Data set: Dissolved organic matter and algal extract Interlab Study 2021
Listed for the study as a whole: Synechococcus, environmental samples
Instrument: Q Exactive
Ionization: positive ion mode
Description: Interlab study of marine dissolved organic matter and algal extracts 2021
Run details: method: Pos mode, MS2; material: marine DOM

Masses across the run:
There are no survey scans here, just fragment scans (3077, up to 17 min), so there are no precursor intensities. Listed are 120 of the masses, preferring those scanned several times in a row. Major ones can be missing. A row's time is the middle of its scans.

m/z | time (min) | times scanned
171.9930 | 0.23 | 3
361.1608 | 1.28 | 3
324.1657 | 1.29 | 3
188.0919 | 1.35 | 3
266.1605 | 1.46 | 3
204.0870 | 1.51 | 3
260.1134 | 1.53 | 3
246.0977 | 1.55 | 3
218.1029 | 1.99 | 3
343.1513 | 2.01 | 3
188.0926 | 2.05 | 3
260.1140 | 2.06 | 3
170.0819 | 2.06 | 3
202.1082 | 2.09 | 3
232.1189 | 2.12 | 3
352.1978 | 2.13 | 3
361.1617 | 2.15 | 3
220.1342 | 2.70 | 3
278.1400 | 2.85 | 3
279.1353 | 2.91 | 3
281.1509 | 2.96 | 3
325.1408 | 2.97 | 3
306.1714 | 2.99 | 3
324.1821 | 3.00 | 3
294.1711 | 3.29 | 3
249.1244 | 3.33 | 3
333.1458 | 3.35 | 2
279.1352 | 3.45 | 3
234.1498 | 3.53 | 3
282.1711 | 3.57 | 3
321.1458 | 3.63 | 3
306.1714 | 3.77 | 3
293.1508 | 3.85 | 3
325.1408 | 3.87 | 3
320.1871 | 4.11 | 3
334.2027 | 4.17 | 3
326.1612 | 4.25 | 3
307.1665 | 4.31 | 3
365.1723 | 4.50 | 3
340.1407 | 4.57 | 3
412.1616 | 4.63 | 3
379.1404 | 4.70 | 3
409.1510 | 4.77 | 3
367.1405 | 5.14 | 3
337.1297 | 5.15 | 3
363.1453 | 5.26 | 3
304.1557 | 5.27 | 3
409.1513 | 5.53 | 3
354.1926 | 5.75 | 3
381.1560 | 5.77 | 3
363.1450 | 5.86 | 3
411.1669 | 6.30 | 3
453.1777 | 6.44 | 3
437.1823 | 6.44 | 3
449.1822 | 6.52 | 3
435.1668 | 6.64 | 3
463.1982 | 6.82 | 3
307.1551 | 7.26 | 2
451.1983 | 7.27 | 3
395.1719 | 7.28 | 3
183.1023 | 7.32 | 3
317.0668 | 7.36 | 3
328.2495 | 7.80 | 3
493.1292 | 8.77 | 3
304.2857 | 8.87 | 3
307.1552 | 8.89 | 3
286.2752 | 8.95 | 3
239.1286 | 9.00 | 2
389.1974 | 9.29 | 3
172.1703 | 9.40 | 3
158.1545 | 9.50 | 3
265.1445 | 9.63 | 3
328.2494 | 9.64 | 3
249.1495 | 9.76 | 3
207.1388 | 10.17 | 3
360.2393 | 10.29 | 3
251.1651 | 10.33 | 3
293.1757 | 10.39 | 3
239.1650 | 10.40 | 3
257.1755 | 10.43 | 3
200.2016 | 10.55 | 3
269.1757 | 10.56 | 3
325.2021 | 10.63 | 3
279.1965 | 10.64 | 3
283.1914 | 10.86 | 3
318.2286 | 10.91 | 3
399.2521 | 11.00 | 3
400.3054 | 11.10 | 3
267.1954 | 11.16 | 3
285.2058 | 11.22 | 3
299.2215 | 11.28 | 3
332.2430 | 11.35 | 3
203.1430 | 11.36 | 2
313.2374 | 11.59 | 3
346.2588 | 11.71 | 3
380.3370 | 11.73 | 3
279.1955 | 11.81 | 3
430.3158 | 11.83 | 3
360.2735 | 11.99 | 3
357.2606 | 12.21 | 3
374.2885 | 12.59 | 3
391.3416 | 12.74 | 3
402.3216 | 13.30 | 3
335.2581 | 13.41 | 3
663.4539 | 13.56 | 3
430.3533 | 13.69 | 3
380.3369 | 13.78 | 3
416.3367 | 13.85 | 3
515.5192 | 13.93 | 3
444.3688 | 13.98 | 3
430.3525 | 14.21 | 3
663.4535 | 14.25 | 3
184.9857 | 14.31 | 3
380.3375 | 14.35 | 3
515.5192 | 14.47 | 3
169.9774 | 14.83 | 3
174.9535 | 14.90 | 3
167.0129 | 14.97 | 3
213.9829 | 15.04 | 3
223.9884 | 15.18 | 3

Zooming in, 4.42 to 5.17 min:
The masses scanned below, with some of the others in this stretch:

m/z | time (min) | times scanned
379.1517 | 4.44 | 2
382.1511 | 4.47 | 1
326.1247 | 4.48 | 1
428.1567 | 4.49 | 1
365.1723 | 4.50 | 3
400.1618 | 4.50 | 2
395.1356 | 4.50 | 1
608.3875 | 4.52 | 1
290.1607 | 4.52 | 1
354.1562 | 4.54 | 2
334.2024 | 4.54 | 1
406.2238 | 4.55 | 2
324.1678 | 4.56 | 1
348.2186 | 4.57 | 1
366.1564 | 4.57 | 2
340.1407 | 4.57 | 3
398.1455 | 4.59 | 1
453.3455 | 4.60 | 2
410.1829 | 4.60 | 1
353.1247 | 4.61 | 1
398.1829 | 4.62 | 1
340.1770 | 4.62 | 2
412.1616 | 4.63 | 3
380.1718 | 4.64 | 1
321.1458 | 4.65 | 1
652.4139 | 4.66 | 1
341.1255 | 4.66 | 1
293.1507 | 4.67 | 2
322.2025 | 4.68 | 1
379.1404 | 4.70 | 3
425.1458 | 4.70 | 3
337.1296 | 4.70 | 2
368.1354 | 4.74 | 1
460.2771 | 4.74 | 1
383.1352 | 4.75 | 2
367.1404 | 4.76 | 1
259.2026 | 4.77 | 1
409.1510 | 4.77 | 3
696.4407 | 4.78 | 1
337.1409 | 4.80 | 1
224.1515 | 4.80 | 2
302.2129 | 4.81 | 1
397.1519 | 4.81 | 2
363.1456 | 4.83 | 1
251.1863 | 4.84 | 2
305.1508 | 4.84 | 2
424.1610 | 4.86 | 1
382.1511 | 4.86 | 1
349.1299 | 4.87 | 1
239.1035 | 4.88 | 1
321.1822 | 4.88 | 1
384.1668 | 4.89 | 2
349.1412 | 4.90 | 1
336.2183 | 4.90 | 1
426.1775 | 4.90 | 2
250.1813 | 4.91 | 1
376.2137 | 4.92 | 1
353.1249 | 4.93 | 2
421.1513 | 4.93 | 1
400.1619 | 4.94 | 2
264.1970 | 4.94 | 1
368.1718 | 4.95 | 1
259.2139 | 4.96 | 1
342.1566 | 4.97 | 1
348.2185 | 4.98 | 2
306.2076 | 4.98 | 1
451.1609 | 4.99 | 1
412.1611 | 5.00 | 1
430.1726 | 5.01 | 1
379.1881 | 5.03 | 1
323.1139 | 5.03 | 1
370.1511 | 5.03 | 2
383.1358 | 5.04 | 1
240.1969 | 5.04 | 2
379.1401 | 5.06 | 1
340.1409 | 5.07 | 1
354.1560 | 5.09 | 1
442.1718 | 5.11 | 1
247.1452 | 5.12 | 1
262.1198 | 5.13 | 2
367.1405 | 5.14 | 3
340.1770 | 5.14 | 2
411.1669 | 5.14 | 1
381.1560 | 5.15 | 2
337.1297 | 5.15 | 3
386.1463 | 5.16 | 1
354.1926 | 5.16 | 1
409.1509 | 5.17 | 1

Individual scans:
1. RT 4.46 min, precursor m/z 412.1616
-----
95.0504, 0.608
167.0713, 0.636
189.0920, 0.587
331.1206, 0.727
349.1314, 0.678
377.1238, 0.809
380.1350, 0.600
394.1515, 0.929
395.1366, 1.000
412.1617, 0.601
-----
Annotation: Assigned product ions: 395.1366 C19H23O9+, 394.1515 C19H24NO8+, 349.1314 C18H21O7+, 331.1206 C18H19O6+, 167.0713 C9H11O3+, 95.0504 C6H7O+. Ion formula C19H26NO9+; adduct and structure open.

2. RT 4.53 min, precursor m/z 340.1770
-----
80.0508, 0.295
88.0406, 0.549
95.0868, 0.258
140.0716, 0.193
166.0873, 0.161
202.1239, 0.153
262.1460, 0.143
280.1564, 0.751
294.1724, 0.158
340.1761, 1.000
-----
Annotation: Assigned product ions: 280.1564 C15H22NO4+, 166.0873 C9H12NO2+, 140.0716 C7H10NO2+, 95.0868 C7H11+, 88.0406 C3H6NO2+, 80.0508 C5H6N+. Ion C17H26NO6+, likely [M+H]+ of C17H25NO6; structure open. Likely class: Carboxylic acids and derivatives.

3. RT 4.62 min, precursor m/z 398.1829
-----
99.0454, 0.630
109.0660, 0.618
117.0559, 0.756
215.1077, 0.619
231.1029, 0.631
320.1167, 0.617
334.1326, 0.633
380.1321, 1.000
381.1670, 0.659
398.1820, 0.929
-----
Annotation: Fragment formulas: 334.1326 C17H20NO6+, 231.1029 C14H15O3+, 117.0559 C5H9O3+, 99.0454 C5H7O2+. Best ion formula, uncertain: C19H28NO8+.

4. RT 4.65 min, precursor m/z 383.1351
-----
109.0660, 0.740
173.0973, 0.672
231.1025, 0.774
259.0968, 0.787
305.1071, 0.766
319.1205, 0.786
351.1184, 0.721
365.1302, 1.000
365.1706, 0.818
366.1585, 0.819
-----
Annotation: Mass differences fit CH2O2 + H2O to 319.1205. Assigned ions: 319.1205 C17H19O6+, 231.1025 C14H15O3+, 109.0660 C7H9O+. Ion C18H23O9+, likely [M+H]+ of C18H22O9; structure open.

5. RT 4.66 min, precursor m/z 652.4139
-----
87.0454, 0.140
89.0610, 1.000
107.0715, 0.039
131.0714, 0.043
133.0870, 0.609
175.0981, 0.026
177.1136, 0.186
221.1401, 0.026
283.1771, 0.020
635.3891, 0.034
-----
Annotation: Assigned ions: 177.1136 C8H17O4+, 89.0610 C4H9O2+, 87.0454 C4H7O2+. Formula C28H58O15, ion [M+NH4]+. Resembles HO-PEG14-OH (OCCOCCOCCOCCOCCOCCOCCOCCOCCOCCOCCOCCOCCOCCO) but not peak for peak; possibly an isomer.

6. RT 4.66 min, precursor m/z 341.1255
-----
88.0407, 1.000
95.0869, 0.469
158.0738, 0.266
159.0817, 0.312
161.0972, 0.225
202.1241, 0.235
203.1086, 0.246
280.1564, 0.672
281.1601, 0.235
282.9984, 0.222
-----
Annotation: By mass alone: 95.0869 C7H11+, 88.0407 C3H6NO2+. No confident formula. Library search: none.

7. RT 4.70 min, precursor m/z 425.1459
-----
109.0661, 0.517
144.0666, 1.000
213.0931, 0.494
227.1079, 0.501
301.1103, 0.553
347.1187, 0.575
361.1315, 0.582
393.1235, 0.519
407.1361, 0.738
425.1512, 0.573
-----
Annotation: Mass differences fit H2O to 407.1361, CH2O2 + H2O to 361.1315. Assigned ions: 407.1361 C20H23O9+, 361.1315 C19H21O7+, 301.1103 C17H17O5+, 109.0661 C7H9O+. Ion C20H25O10+, likely [M+H]+ of C20H24O10; structure open.

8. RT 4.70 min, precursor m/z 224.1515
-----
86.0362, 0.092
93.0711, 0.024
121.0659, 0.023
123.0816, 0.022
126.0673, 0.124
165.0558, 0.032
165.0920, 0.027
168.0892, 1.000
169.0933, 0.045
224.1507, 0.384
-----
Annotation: Fragments: 168.0892 C6H10N5O+, 126.0673 C5H8N3O+. Ion C10H18N5O+, likely [M+H]+ of C10H17N5O; structure open. Likely class: Triazines.
Structure candidates for C10H17N5O [M+H]+, most likely first: CC(C)(C)Nc1nc(NC2CC2)nc(=O)[nH]1 0.49; C=CCOc1nc(N)nc(NC(C)(C)C)n1 (in silico) 0.04; not listed 0.47

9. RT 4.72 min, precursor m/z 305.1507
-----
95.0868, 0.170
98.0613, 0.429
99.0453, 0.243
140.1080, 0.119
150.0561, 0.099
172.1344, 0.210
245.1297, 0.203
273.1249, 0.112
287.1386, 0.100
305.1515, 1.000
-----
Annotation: Assigned ions: 245.1297 C14H17N2O2+, 99.0453 C5H7O2+, 98.0613 C5H8NO+, 95.0868 C7H11+. Ion formula C16H21N2O4+; adduct and structure open.

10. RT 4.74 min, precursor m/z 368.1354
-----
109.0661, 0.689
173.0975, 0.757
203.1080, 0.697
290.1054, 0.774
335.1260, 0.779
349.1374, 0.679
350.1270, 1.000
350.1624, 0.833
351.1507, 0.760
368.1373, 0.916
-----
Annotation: Mass differences fit H2O to 350.1270. Peaks explained: 350.1270 C17H20NO7+, 290.1054 C15H16NO5+, 203.1080 C13H15O2+, 173.0975 C12H13O+, 109.0661 C7H9O+. Best ion formula, uncertain: C17H22NO8+.

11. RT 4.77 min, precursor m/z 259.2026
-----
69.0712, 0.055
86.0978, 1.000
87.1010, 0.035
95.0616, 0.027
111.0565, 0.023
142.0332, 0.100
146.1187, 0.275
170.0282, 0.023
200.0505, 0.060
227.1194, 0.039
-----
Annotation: Assigned product ions: 146.1187 C7H16NO2+, 86.0978 C5H12N+, 69.0712 C5H9+. Ion C13H27N2O3+, likely [M+H]+ of C13H26N2O3; structure open. Likely class: Carboxylic acids and derivatives.

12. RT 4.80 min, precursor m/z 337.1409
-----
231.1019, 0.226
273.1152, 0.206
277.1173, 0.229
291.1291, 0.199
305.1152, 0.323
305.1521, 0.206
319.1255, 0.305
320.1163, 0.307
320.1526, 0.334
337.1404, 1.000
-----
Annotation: Mass differences fit NH3 to 320.1163, CH4O to 305.1152. Best ion formula, uncertain: C16H21N2O6+. This scan alone may not settle the call.

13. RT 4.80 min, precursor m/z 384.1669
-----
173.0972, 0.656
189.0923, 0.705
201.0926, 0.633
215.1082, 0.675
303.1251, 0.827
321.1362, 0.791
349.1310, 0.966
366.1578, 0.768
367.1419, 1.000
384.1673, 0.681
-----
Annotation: Mass differences fit NH3 to 367.1419, H2O to 366.1578, H2O + NH3 to 349.1310. Assigned product ions: 367.1419 C18H23O8+, 349.1310 C18H21O7+, 321.1362 C17H21O6+, 303.1251 C17H19O5+. Best ion formula, uncertain: C18H26NO8+.

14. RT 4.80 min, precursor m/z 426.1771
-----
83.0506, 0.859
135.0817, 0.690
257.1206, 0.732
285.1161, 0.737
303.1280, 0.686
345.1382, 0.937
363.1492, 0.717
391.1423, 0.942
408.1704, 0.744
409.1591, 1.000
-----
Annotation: Mass differences fit H2O + NH3 to 391.1423. Assigned product ions: 408.1704 C20H26NO8+, 391.1423 C20H23O8+, 257.1206 C16H17O3+, 83.0506 C5H7O+. Best ion formula, uncertain: C20H28NO9+.

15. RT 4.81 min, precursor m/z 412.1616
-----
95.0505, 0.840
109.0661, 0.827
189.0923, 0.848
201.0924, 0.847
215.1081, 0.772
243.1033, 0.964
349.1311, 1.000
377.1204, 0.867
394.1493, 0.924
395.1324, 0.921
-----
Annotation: Best ion formula, uncertain: C19H26NO9+.

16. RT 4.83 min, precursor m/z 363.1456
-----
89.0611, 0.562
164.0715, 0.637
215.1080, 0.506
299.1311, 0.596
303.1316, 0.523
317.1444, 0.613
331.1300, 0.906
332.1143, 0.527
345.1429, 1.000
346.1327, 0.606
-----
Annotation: Mass differences fit CH2O2 + H2O to 299.1311. Peaks explained: 299.1311 C18H19O4+, 215.1080 C14H15O2+, 89.0611 C4H9O2+. Ion C19H23O7+, likely [M+H]+ of C19H22O7; structure open.

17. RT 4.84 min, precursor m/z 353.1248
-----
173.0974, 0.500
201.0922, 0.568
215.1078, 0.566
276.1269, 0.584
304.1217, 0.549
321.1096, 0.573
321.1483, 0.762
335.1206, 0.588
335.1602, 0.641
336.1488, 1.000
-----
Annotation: Peaks explained: 215.1078 C14H15O2+, 201.0922 C13H13O2+. Ion C17H21O8+, likely [M+H]+ of C17H20O8; structure open.

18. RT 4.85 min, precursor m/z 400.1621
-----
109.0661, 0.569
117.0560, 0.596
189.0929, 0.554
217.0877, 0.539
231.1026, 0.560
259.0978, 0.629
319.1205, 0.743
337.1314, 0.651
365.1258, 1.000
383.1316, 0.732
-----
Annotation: Mass differences fit H2O + NH3 to 365.1258. Assigned ions: 365.1258 C18H21O8+, 319.1205 C17H19O6+. Best ion formula, uncertain: C18H26NO9+.

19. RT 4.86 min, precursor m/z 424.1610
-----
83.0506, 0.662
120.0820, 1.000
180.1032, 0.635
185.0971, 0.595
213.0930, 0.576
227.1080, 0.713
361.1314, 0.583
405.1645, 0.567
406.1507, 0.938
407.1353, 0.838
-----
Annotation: Ion formula C20H26NO9+; adduct and structure open.

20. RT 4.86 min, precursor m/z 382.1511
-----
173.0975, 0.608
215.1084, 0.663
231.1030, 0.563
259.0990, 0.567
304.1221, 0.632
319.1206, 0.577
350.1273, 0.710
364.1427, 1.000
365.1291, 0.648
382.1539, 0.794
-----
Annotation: Peaks explained: 364.1427 C18H22NO7+, 350.1273 C17H20NO7+, 215.1084 C14H15O2+, 173.0975 C12H13O+. Best ion formula, uncertain: C18H24NO8+.

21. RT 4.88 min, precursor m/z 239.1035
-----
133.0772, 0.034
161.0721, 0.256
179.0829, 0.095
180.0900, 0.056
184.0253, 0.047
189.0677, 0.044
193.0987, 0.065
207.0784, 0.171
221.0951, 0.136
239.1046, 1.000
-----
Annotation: Fragments: 207.0784 C10H11N2O3+, 161.0721 C9H9N2O+. Ion C11H15N2O4+, likely [M+H]+ of C11H14N2O4; structure open.
Structure candidates for C11H14N2O4 [M+H]+, most likely first: 3-[5-(3-methoxy-3-oxopropyl)pyrazin-2-yl]propanoic acid, COC(=O)CCc1cnc(CCC(=O)O)cn1 0.17; not listed 0.83

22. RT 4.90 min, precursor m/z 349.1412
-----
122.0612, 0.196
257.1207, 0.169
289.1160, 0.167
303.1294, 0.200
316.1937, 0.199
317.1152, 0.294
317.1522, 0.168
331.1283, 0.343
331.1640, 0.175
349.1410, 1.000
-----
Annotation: Mass differences fit CH4O to 317.1152. Best ion formula, uncertain: C17H21N2O6+. This spectrum alone may not be enough to confirm it.

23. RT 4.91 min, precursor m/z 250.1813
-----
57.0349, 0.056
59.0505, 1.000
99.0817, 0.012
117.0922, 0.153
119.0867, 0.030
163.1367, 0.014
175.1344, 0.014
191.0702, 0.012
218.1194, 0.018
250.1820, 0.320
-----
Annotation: Ion formula C15H24NO2+; adduct and structure open. This scan alone may not settle the call.

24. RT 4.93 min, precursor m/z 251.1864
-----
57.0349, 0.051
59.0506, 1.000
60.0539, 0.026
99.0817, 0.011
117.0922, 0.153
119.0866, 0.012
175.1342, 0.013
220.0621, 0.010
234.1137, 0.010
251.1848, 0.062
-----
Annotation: Ion C12H27O5+, likely [M+H]+ of C12H26O5; structure open. This scan alone may not settle the call.
Structure candidates for C12H26O5 [M+H]+, most likely first: Tetrapropylene glycol, CC(O)COC(C)COC(C)COC(C)CO 0.41; CC(O)COC(C)COCC(C)OCC(C)O 0.04; not listed 0.55

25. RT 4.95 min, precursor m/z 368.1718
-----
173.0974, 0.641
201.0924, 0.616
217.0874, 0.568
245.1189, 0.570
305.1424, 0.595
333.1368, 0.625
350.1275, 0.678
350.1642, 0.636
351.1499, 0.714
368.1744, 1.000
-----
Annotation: Mass differences fit H2O to 350.1642, H2O + NH3 to 333.1368. Assigned ions: 350.1642 C18H24NO6+, 333.1368 C18H21O6+, 173.0974 C12H13O+. Ion formula C18H26NO7+; adduct and structure open.

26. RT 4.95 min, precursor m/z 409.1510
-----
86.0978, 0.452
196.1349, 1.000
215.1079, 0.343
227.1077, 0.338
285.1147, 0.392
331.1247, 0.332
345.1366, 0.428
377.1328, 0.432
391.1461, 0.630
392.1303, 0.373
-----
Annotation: Mass differences fit CH2O2 + H2O to 345.1366. By mass alone: 86.0978 C5H12N+. No confident formula. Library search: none.

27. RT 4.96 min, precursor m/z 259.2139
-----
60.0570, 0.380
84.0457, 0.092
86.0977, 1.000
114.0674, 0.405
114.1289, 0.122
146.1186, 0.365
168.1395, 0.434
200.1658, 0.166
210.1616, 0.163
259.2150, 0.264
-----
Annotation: Fragment formulas: 168.1395 C10H18NO+, 86.0977 C5H12N+. Formula C12H26N4O2 ([M+H]+), rings plus double bonds: 2. No structure assigned.

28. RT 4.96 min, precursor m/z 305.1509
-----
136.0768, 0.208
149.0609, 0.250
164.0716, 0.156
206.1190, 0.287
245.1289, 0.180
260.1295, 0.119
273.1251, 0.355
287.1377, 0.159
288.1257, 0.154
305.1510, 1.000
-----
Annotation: Assigned product ions: 288.1257 C16H18NO4+, 273.1251 C15H17N2O3+, 206.1190 C12H16NO2+, 164.0716 C9H10NO2+, 149.0609 C9H9O2+, 136.0768 C8H10NO+. Best ion formula, uncertain: C16H21N2O4+.

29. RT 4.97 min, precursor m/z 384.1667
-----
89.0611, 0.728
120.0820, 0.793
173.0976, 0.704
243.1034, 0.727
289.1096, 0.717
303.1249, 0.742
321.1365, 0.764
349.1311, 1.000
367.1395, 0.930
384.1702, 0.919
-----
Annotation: Peaks explained: 349.1311 C18H21O7+, 321.1365 C17H21O6+. Ion formula C18H26NO8+; adduct and structure open.

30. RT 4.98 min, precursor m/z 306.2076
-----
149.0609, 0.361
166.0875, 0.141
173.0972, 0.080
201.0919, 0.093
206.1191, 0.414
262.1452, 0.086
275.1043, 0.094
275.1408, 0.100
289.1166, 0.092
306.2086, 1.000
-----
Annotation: Assigned product ions: 262.1452 C15H20NO3+, 206.1191 C12H16NO2+, 166.0875 C9H12NO2+, 149.0609 C9H9O2+. Ion formula C18H28NO3+; adduct and structure open.

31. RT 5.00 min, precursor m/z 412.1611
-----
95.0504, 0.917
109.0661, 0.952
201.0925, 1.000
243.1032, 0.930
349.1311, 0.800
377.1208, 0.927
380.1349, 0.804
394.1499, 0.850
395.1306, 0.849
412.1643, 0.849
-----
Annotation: Mass differences fit CH4O to 380.1349. Assigned ions: 349.1311 C18H21O7+, 243.1032 C15H15O3+, 201.0925 C13H13O2+, 109.0661 C7H9O+, 95.0504 C6H7O+. Best ion formula, uncertain: C19H26NO9+.

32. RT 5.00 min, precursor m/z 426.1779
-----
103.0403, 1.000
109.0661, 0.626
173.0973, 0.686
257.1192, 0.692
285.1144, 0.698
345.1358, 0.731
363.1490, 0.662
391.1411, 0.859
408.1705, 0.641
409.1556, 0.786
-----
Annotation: Mass differences fit H2O to 408.1705, H2O + NH3 to 391.1411. Assigned ions: 391.1411 C20H23O8+, 345.1358 C19H21O6+, 285.1144 C17H17O4+, 103.0403 C4H7O3+. Best ion formula, uncertain: C20H28NO9+.

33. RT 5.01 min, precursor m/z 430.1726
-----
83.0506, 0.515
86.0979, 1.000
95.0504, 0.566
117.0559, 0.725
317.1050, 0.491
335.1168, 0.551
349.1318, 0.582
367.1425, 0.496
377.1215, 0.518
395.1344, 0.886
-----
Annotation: Fragment formulas: 349.1318 C18H21O7+, 117.0559 C5H9O3+, 95.0504 C6H7O+. Ion formula C19H28NO10+; adduct and structure open.

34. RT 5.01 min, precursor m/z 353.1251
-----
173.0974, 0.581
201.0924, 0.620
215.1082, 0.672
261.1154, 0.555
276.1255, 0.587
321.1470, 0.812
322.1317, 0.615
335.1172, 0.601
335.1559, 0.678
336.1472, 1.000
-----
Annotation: Mass differences fit H2O to 335.1172. Ion C17H21O8+, likely [M+H]+ of C17H20O8; structure open.

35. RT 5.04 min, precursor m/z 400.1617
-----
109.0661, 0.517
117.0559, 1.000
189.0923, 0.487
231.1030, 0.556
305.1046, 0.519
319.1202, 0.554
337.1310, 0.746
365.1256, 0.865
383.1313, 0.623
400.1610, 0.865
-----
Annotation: Assigned product ions: 365.1256 C18H21O8+, 337.1310 C17H21O7+, 117.0559 C5H9O3+. Ion formula C18H26NO9+; adduct and structure open.

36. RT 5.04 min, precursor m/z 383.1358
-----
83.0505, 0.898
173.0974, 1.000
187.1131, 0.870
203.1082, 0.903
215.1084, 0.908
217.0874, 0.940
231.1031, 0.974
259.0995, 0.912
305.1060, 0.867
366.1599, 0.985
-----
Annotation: Ion C18H23O9+, likely [M+H]+ of C18H22O9; structure open. This scan alone may not settle the call.

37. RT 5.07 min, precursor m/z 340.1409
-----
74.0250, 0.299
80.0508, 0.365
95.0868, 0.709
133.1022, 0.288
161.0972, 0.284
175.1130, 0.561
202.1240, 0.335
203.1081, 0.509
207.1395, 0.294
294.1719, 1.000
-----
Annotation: Peaks explained: 203.1081 C13H15O2+, 202.1240 C13H16NO+, 175.1130 C12H15O+, 95.0868 C7H11+, 80.0508 C5H6N+, 74.0250 C2H4NO2+. Ion formula C16H22NO7+; adduct and structure open.

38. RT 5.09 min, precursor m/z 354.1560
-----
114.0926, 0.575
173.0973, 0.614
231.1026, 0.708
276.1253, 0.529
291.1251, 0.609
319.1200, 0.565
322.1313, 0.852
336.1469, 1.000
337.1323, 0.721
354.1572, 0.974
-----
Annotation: Peaks explained: 336.1469 C17H22NO6+, 322.1313 C16H20NO6+. Ion formula C17H24NO7+; adduct and structure open.

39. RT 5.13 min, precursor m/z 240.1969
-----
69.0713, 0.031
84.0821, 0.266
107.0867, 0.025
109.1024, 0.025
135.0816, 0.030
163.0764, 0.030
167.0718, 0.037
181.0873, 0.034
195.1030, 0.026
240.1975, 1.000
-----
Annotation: Assigned product ions: 84.0821 C5H10N+, 69.0713 C5H9+. Ion formula C14H26NO2+; adduct and structure open.

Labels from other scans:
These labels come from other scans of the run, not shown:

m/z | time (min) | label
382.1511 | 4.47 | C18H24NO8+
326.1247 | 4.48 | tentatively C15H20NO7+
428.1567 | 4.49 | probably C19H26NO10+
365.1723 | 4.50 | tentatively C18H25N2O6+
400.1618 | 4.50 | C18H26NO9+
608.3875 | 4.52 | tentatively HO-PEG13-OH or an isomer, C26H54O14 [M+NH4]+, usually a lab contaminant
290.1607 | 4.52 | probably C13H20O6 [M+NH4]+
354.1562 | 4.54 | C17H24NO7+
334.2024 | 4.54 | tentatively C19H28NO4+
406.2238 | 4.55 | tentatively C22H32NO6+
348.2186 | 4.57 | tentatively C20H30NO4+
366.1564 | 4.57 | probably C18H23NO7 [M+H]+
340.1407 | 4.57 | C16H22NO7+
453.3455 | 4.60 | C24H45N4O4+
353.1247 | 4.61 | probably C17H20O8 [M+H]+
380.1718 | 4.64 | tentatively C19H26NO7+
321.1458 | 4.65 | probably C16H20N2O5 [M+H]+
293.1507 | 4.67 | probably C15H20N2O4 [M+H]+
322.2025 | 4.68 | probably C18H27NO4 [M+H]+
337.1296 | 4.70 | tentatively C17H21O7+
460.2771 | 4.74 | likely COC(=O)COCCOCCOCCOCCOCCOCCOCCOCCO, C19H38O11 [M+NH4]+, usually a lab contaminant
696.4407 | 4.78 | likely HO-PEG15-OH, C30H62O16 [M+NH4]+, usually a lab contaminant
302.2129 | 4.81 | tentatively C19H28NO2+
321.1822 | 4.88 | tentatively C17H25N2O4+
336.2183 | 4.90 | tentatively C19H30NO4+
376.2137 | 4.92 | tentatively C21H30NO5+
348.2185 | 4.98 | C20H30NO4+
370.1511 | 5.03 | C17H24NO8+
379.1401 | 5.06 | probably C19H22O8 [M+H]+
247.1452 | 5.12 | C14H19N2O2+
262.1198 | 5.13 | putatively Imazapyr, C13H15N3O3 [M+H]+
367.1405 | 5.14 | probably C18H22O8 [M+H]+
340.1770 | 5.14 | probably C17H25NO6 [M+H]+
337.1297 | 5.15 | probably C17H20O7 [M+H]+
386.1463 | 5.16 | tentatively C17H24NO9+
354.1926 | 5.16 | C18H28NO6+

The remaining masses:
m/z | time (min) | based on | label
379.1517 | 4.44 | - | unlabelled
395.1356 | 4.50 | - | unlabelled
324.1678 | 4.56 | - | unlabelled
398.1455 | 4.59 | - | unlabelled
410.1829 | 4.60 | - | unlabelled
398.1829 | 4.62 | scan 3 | tentatively C19H28NO8+
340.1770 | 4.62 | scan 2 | probably C17H25NO6 [M+H]+
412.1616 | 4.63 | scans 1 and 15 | C19H26NO9+
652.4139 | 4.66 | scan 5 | tentatively HO-PEG14-OH or an isomer, C28H58O15 [M+NH4]+, usually a lab contaminant
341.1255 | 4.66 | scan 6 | unlabelled
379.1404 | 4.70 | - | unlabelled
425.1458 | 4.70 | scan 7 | probably C20H24O10 [M+H]+
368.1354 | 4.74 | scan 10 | tentatively C17H22NO8+
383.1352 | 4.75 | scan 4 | probably C18H22O9 [M+H]+
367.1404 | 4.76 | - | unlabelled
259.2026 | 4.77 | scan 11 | probably C13H26N2O3 [M+H]+
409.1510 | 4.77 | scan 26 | unlabelled
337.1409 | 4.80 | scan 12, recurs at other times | tentatively C16H21N2O6+ (perhaps background, or a peak's tail)
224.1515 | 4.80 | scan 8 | probably C10H17N5O [M+H]+
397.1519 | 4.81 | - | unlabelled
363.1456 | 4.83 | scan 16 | probably C19H22O7 [M+H]+
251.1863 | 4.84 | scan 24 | probably C12H26O5 [M+H]+
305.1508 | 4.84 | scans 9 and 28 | C16H21N2O4+
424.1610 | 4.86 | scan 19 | C20H26NO9+
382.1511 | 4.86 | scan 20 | tentatively C18H24NO8+
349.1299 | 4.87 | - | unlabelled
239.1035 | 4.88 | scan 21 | probably C11H14N2O4 [M+H]+
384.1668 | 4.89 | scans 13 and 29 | tentatively C18H26NO8+
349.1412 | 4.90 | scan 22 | tentatively C17H21N2O6+
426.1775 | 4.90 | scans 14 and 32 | tentatively C20H28NO9+
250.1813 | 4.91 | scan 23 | probably C15H24NO2+
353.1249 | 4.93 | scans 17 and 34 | probably C17H20O8 [M+H]+
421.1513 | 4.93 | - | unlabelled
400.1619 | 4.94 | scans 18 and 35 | tentatively C18H26NO9+
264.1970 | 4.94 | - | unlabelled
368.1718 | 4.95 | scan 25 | C18H26NO7+
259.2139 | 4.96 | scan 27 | probably C12H26N4O2 [M+H]+
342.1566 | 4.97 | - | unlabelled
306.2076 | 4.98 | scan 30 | C18H28NO3+
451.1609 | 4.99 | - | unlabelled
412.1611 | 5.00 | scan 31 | tentatively C19H26NO9+
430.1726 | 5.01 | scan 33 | C19H28NO10+
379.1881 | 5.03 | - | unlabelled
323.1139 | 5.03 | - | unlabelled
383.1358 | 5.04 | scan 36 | probably C18H22O9 [M+H]+
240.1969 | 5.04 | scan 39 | C14H26NO2+
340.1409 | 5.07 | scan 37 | C16H22NO7+
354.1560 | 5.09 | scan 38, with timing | probably [M+NH4]+ of the molecule that gives 337.1297 (C17H20O7)
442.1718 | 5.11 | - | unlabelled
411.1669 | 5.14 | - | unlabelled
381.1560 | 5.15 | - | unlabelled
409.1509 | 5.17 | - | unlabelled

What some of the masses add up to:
- At 5.15 min, 2 masses probably come from one molecule, C17H20O7: 337.1297 [M+H]+ and 354.1560 [M+NH4]+.